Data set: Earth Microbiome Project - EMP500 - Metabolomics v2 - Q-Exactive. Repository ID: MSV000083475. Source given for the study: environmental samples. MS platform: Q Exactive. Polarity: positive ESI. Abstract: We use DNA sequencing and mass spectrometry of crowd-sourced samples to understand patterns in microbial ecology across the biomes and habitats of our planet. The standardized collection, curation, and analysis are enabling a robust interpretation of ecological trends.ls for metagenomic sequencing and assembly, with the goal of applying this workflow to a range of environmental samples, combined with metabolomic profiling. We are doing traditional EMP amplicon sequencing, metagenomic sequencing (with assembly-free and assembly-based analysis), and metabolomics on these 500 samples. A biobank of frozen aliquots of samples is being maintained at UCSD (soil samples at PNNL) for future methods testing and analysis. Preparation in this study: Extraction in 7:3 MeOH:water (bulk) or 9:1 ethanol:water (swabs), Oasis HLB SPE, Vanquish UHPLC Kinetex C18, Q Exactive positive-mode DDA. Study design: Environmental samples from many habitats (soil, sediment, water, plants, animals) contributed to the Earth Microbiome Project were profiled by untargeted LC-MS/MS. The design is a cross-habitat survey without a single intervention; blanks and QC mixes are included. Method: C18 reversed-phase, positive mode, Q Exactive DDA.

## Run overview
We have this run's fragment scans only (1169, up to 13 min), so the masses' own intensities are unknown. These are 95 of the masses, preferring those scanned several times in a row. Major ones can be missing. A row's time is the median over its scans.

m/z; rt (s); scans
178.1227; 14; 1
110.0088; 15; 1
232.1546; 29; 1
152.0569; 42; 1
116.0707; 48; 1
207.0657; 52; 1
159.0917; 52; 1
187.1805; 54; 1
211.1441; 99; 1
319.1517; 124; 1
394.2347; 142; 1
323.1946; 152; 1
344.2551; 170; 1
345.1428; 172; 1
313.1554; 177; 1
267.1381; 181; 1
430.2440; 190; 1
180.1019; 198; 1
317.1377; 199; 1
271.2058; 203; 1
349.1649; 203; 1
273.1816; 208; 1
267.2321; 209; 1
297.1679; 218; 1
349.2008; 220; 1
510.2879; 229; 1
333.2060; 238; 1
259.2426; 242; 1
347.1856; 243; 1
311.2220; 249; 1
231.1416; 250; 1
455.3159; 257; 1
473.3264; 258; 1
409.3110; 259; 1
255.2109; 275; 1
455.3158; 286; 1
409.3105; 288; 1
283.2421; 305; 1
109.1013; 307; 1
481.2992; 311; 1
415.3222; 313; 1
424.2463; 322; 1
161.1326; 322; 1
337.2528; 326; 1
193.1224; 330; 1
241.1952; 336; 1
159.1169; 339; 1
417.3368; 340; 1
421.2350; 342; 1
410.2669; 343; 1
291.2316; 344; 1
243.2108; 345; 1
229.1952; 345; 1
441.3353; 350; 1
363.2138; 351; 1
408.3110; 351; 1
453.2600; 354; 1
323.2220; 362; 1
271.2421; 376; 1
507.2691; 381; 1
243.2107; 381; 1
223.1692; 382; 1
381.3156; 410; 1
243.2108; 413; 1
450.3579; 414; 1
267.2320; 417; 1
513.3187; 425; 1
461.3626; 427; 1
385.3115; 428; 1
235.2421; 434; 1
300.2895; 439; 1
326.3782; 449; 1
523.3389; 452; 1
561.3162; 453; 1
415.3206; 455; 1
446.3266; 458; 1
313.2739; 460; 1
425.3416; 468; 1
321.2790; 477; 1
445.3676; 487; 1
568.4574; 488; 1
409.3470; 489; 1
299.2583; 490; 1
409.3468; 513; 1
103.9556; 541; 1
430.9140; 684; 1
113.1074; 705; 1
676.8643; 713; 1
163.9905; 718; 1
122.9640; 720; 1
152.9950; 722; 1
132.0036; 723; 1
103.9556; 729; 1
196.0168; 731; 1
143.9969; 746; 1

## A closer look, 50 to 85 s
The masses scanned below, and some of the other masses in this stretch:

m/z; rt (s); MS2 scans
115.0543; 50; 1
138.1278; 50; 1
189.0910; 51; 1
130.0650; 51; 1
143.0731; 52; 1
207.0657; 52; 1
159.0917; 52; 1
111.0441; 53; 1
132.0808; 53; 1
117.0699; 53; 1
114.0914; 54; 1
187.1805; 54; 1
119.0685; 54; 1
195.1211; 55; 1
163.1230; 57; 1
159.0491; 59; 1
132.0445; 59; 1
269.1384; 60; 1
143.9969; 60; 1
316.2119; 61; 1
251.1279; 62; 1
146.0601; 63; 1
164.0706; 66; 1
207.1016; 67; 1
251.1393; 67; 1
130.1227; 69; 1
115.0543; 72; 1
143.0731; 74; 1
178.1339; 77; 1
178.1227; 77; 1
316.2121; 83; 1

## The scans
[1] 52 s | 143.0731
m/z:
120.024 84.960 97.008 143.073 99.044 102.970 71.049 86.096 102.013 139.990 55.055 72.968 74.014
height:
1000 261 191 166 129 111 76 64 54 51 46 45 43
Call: Formula: undetermined. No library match.

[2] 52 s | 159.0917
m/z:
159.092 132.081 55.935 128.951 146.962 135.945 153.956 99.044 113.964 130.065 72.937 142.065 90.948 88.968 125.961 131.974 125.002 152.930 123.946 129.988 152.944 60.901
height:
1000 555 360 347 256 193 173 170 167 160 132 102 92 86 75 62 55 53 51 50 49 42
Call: Ion formula C10H11N2+; adduct and structure open.

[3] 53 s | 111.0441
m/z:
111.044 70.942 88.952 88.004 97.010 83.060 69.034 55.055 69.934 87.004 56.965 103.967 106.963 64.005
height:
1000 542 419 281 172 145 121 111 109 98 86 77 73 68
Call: Best ion formula, uncertain: C6H7O2+.

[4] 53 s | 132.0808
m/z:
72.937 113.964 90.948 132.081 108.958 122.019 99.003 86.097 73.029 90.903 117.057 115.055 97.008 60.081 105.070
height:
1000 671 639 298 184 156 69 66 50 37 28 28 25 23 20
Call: Best ion formula, uncertain: C9H10N+. Much of the strong signal is not assigned to this ion.

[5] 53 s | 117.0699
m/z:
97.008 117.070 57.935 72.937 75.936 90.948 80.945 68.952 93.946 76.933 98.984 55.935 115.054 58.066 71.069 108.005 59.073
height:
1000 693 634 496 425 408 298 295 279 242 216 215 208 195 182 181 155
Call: Best ion formula, uncertain: C9H9+. Much of the strong signal is not assigned to this ion.

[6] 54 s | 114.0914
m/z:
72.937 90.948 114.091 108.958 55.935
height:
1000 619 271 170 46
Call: Best ion formula, uncertain: C6H12NO+. Much of the strong signal is not assigned to this ion.

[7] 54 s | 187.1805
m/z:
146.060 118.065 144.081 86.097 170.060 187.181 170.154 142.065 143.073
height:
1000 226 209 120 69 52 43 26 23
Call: Likely formula C10H22N2O ([M+H]+, ion C10H23N2O+). Much of the strong signal is not assigned to this ion.

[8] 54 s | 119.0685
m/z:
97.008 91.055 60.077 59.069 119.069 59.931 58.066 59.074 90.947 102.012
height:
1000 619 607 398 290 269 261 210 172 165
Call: Ion formula C8H8N+; adduct and structure open. The selected precursor is its M+1 isotope peak.

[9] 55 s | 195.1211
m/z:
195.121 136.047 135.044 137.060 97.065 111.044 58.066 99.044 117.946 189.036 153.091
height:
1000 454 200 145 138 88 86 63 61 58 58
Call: Likely formula C11H15NO2 ([M+H]+, ion C11H16NO2+). The selected precursor is its M+1 isotope peak. Confidence 0.72.

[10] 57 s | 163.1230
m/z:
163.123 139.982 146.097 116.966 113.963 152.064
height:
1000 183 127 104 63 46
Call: Ion formula C10H15N2+; adduct and structure open. This scan alone may not settle the call.

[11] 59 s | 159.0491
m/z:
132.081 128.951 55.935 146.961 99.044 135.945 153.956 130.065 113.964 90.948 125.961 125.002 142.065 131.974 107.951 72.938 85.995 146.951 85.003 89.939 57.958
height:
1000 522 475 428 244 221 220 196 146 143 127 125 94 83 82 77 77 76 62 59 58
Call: Fragments with one fitting formula: 99.044 C5H7O2+. Formula: undetermined. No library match.

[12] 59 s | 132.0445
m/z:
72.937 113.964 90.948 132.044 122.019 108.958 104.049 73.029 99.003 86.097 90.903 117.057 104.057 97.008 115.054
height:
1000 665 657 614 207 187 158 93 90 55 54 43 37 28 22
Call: Ion formula C8H6NO+; adduct and structure open. This ion alone may not settle the call. Much of the strong signal is not assigned to this ion.

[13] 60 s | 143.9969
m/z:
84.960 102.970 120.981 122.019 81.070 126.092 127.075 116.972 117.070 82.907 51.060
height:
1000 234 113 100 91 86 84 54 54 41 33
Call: Reads as inorganic or metal-containing ion. Confidence 0.80.

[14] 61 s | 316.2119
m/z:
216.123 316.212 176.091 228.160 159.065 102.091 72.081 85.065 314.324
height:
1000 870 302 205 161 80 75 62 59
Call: [M+H]+ of C16H29NO5; best candidate, uncertain: COC(=O)CCC(=O)OCCN1C(C)(C)CC(O)CC1(C)C. Confidence 0.63.
Peak formulas, by exact mass:
  72.081 = C4H10N+
  85.065 = C5H9O+
  102.091 = C5H12NO+
  159.065 = C7H11O4+
  176.091 = C7H14NO4+
  216.123 = C10H18NO4+
  228.160 = C12H22NO3+ (loss of C4H8O2)
  316.212 = precursor
Candidates for C16H29NO5 [M+H]+, with the chance of each:
  0.63 COC(=O)CCC(=O)OCCN1C(C)(C)CC(O)CC1(C)C
  0.06 C=C(CC(=O)OC)OOCCN1C(C)(C)CC(O)CC1(C)C
  0.03 COC(=O)CCC(=O)OCCN1C(C)(C)CCC(O)C1(C)C
  0.28 not listed

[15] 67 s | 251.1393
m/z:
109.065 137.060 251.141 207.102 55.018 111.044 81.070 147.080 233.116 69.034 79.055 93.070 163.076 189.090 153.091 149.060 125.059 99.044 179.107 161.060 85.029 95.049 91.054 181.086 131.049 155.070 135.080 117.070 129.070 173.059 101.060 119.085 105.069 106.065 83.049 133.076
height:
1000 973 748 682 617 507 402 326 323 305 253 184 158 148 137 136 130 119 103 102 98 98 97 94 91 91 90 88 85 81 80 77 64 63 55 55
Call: Ranked ion formulas (unconfirmed): C13H19N2O3+, score 0.65. The first would be C13H18N2O3 as [M+H]+. Under C13H19N2O3+: assigned product ions: 207.102 C12H15O3+, 181.086 C10H13O3+, 179.107 C11H15O2+, 173.059 C11H9O2+, 163.076 C10H11O2+, 161.060 C10H9O2+, 155.070 C8H11O3+, 153.091 C9H13O2+, 149.060 C9H9O2+, 147.080 C10H11O+, 137.060 C8H9O2+, 135.080 C9H11O+, 133.076 C8H9N2+, 131.049 C9H7O+, 129.070 C10H9+, 125.059 C7H9O2+, 119.085 C9H11+, 117.070 C9H9+, 111.044 C6H7O2+, 109.065 C7H9O+, 106.065 C7H8N+, 105.069 C8H9+, 101.060 C5H9O2+, 99.044 C5H7O2+, 95.049 C6H7O+, 93.070 C7H9+, 91.054 C7H7+, 85.029 C4H5O2+, 83.049 C5H7O+, 81.070 C6H9+, 79.055 C6H7+, 69.034 C4H5O+, 55.018 C3H3O+. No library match.

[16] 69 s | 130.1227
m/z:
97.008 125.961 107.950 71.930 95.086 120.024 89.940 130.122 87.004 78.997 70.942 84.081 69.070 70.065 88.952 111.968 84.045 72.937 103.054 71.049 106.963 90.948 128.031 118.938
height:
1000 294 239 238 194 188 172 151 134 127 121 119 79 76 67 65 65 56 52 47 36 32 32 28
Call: Likely formula C7H15NO ([M+H]+, ion C7H16NO+). Much of the strong signal is not assigned to this ion.

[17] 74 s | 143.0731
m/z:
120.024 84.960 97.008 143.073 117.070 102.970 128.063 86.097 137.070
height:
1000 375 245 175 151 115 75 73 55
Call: Formula: undetermined. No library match.

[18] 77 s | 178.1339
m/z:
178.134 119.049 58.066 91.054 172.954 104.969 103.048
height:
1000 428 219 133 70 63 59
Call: Best ion formula, uncertain: C10H16N3+.

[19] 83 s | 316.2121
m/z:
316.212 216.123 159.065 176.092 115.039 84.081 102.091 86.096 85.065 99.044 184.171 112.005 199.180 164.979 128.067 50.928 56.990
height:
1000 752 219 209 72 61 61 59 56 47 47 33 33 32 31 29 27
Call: [M+H]+ of C16H29NO5; best candidate, uncertain: COC(=O)CCC(=O)OCCN1C(C)(C)CC(O)CC1(C)C. Confidence 0.64.
Peak formulas, by exact mass:
  84.081 = C5H10N+
  85.065 = C5H9O+
  86.096 = C5H12N+
  99.044 = C5H7O2+
  102.091 = C5H12NO+
  115.039 = C5H7O3+
  159.065 = C7H11O4+
  176.092 = C7H14NO4+
  184.171 = C11H22NO+
  216.123 = C10H18NO4+
  316.212 = precursor
Candidates for C16H29NO5 [M+H]+, with the chance of each:
  0.64 COC(=O)CCC(=O)OCCN1C(C)(C)CC(O)CC1(C)C
  0.06 C=C(CC(=O)OC)OOCCN1C(C)(C)CC(O)CC1(C)C
  0.03 COC(=O)CCC(=O)OCCN1C(C)(C)CCC(O)C1(C)C
  0.27 not listed

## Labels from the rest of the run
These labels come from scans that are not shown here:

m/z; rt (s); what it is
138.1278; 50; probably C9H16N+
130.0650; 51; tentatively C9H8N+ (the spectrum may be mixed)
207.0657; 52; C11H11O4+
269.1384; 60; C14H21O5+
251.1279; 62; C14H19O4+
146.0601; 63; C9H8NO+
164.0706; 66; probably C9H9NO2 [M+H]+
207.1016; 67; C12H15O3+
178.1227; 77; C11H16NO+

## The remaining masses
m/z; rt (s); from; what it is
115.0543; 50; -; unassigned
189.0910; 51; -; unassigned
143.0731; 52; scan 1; unassigned
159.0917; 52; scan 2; probably C10H11N2+
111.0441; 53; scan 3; tentatively C6H7O2+
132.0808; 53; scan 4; tentatively C9H10N+ (the spectrum may be mixed)
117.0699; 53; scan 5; tentatively C9H9+ (the spectrum may be mixed)
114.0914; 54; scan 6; tentatively C6H12NO+ (the spectrum may be mixed)
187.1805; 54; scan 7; probably C10H22N2O [M+H]+ (the spectrum may be mixed)
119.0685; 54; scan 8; perhaps an isotope peak of C8H8N+
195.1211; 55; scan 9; perhaps an isotope peak of C11H16NO2+
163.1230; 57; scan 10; probably C10H15N2+
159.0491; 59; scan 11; unassigned
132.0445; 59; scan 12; probably C8H6NO+ (the spectrum may be mixed)
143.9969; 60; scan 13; probably an inorganic or metal-containing ion
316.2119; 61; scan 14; tentatively COC(=O)CCC(=O)OCCN1C(C)(C)CC(O)CC1(C)C, C16H29NO5 [M+H]+, usually a lab contaminant
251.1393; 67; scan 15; unassigned
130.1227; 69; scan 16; probably C7H15NO [M+H]+ (the spectrum may be mixed)
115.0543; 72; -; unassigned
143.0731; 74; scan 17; unassigned
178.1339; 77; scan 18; tentatively C10H16N3+
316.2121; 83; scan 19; tentatively COC(=O)CCC(=O)OCCN1C(C)(C)CC(O)CC1(C)C, C16H29NO5 [M+H]+, usually a lab contaminant